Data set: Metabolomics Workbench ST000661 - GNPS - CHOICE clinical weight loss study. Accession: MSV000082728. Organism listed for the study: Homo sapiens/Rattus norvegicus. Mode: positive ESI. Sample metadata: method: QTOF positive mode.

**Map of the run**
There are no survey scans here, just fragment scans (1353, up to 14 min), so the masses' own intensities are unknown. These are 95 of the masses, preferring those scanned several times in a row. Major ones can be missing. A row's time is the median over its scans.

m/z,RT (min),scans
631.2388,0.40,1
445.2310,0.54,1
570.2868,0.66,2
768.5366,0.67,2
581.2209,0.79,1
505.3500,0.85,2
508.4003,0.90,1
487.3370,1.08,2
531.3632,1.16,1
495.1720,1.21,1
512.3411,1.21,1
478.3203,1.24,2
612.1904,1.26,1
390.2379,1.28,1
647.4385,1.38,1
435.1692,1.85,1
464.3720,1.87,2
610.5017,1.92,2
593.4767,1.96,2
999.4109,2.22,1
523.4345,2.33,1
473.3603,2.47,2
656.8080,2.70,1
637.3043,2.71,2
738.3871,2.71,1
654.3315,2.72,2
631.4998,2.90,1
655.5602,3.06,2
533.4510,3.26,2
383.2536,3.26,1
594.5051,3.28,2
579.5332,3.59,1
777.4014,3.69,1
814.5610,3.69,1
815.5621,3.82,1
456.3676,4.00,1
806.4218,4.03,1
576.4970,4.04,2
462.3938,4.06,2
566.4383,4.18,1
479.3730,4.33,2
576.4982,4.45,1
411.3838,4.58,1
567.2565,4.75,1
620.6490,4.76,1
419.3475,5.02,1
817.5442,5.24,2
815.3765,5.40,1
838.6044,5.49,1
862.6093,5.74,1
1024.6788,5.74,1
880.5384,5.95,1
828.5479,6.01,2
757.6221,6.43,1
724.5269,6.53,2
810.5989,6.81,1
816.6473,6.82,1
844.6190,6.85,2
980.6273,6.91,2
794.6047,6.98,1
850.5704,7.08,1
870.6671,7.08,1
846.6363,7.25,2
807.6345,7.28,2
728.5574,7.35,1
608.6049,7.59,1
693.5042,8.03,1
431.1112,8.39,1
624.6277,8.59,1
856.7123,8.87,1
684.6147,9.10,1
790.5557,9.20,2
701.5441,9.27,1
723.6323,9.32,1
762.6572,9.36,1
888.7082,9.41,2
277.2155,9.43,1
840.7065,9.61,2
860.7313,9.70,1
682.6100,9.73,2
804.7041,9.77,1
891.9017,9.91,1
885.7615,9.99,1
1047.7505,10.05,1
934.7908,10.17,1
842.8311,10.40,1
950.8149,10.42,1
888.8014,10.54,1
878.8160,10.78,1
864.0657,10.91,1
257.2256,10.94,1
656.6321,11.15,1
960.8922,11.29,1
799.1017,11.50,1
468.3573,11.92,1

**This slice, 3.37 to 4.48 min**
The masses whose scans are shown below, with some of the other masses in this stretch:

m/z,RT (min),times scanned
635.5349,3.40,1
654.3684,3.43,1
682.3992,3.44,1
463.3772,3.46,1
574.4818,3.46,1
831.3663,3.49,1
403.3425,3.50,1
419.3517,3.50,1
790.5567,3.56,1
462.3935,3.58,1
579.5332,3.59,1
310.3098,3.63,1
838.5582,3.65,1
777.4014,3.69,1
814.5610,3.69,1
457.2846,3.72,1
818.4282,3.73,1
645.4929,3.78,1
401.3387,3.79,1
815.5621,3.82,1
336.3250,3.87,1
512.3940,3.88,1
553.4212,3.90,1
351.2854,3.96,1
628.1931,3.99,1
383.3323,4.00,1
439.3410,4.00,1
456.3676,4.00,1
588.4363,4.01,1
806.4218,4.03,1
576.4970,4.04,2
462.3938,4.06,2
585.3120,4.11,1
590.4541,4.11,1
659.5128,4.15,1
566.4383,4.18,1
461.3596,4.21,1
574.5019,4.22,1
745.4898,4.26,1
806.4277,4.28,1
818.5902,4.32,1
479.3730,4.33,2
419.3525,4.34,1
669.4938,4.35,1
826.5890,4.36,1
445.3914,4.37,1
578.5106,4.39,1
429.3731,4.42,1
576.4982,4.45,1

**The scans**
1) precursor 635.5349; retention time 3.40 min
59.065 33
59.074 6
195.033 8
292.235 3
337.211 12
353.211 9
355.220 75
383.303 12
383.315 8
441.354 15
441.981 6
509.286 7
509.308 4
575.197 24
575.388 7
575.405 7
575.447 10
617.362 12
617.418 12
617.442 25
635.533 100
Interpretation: Ion formula probably C38H71N2O5+. Another ion of the same compound would help confirm this.

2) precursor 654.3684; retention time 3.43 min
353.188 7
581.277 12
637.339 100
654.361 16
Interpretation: Tentative formulas, best first: C34H58NO7P2+, score 0.12.

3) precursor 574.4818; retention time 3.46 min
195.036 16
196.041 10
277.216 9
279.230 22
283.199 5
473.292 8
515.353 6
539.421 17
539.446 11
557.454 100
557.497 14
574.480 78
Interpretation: Losses from the precursor: H2O + NH3 to 539.446. Tentative formulas, best first: C36H64NO4+, score 0.59. The first would be C36H60O4 as [M+NH4]+. Under C36H64NO4+: assigned ions: 557.454 C36H61O4+, 539.446 C36H59O3+, 277.216 C18H29O2+.

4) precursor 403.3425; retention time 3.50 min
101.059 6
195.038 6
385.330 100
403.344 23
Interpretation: Tentative formulas, best first: C23H47O5+, score 0.74. The first would be C23H46O5 as [M+H]+. Under C23H47O5+: assigned ions: 385.330 C23H45O4+, 101.059 C5H9O2+.

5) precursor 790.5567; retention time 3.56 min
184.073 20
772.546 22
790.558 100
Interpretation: Ion formula probably C42H81NO10P+. (p = 0.90). Likely class: Glycerophospholipids.
Annotated peaks: 790.558 C42H81NO10P+ precursor | 772.546 C42H79NO9P+ | 184.073 C5H15NO4P+

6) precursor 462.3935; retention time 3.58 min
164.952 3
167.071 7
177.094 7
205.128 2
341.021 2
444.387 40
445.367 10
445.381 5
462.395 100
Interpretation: Ion formula probably C29H52NO3+. A better scan would help confirm this.

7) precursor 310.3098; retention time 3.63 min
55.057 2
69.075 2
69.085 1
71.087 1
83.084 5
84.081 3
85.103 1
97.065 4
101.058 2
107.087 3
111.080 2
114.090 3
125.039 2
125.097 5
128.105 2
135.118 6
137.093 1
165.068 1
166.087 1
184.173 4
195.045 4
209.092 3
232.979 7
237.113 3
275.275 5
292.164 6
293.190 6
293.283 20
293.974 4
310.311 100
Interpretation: Ion formula probably C20H40NO+.

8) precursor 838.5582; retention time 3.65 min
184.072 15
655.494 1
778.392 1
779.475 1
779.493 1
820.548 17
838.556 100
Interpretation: C46H81NO10P+; most likely C46H80NO10P as [M+H]+. No structure assigned. (p = 0.79). Likely class: Glycerophospholipids.
Annotated peaks: 838.556 C46H81NO10P+ precursor | 820.548 C46H79NO9P+

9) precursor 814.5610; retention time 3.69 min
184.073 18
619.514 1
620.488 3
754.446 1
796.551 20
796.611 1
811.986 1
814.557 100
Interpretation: C44H81NO10P+; most likely C44H80NO10P as [M+H]+. No structure assigned. (p = 0.78). Likely class: Glycerophospholipids.
Annotated peaks: 814.557 C44H81NO10P+ precursor | 796.551 C44H79NO9P+ | 620.488 C37H66NO6+ | 184.073 C5H15NO4P+

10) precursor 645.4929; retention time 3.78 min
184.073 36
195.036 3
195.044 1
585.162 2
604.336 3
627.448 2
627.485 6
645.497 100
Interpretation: Level 3: SM 30:2;O2 | C35H69N2O6P | [M+H]+. Sum composition; the individual chains are not resolved.
Annotated peaks: 645.497 C35H70N2O6P+ precursor | 627.485 C35H68N2O5P+ | 195.044 C13H7O2+ | 184.073 C5H15NO4P+

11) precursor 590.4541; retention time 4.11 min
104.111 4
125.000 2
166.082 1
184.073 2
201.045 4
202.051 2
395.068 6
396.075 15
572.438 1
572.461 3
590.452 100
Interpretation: Ion formula probably C32H65NO6P+. A better scan would help confirm this.

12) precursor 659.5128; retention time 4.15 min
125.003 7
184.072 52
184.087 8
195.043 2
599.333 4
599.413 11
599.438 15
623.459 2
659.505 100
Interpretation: Lipid: SM 31:2;O2 (C36H71N2O6P, [M+H]+). Only the total of carbons and double bonds is known.
Annotated peaks: 195.043 C13H7O2+

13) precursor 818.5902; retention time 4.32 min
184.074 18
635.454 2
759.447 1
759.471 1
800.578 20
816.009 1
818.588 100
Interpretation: Ion formula probably C44H85NO10P+. (p = 0.81). Likely class: Glycerophospholipids. A better scan would help confirm this.
Annotated peaks: 818.588 C44H85NO10P+ precursor | 800.578 C44H83NO9P+ | 184.074 C5H15NO4P+

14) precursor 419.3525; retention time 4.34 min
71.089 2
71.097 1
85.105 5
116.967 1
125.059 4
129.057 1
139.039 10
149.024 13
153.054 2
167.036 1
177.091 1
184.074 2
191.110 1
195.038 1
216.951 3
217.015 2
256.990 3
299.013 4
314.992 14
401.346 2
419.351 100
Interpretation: Ion formula probably C27H47O3+. A better scan would help confirm this.

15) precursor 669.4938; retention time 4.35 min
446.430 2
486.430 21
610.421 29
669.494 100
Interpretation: Tentatively the lipid SM 30:1;O2 (C35H71N2O6P, [M+Na]+). (p = 0.53).
Annotated peaks: 669.494 C35H71N2NaO6P+ precursor | 610.421 C32H62NNaO6P+

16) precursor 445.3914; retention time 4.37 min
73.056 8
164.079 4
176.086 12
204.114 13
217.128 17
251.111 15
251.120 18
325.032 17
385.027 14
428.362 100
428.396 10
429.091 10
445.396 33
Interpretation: Tentative formulas, best first: C27H49N4O+, score 0.23.

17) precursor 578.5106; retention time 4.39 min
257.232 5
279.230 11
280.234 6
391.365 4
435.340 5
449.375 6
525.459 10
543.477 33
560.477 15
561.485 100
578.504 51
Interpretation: Losses from the precursor: NH3 to 561.485, H2O + NH3 to 543.477. Tentative formulas, best first: C34H69NNaO4+, score 0.10.

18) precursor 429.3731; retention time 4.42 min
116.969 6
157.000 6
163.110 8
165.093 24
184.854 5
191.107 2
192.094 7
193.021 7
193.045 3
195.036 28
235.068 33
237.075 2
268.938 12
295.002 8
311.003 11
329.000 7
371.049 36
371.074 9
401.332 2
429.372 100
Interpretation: Ion formula C29H49O2+; adduct and structure open. A better scan would help confirm this.

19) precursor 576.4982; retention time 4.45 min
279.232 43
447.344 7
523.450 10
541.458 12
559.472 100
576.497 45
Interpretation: Losses from the precursor: NH3 to 559.472. Tentative formulas, best first: C36H66NO4+, score 0.92. The first would be C36H62O4 as [M+NH4]+. Under C36H66NO4+: assigned ions: 559.472 C36H63O4+, 523.450 C36H59O2+, 279.232 C18H31O2+.

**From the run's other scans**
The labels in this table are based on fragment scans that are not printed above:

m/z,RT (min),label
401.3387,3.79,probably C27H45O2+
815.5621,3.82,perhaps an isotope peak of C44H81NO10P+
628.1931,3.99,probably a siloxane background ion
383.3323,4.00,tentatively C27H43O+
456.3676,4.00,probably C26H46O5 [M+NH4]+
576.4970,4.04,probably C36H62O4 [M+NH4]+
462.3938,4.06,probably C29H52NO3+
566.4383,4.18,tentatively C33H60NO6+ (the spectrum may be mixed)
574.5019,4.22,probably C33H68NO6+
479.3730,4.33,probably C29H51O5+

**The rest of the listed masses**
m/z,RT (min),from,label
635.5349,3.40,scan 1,tentatively C38H71N2O5+
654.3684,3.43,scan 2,unassigned
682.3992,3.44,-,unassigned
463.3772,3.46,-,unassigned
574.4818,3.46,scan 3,unassigned
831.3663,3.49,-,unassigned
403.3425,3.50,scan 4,unassigned
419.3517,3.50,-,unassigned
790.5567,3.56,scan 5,tentatively C42H81NO10P+
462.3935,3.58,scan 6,tentatively C29H52NO3+
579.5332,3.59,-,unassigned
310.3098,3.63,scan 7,tentatively C20H40NO+
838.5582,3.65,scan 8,probably C46H80NO10P [M+H]+
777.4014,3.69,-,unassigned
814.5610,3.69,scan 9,probably C44H80NO10P [M+H]+
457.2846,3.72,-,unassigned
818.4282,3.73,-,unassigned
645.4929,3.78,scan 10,"SM 30:2;O2, C35H69N2O6P [M+H]+"
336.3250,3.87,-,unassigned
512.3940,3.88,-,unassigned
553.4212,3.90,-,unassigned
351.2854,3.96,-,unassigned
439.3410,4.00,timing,probably [M+H]+ of the molecule that gives 456.3676 (C26H46O5)
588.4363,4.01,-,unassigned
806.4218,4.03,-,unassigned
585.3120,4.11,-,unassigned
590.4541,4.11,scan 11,tentatively C32H65NO6P+
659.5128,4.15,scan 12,"SM 31:2;O2, C36H71N2O6P [M+H]+"
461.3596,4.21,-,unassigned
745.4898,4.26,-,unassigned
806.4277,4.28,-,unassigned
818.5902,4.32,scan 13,tentatively C44H85NO10P+
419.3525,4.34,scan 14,tentatively C27H47O3+
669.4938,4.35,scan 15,"tentatively SM 30:1;O2, C35H71N2O6P [M+Na]+"
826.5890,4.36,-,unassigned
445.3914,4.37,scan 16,unassigned
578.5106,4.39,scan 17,unassigned
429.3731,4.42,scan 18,probably C29H49O2+
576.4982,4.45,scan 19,unassigned

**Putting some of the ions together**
- At 4.00 min, 2 masses probably come from one molecule, C26H46O5: 456.3676 [M+NH4]+ and 439.3410 [M+H]+.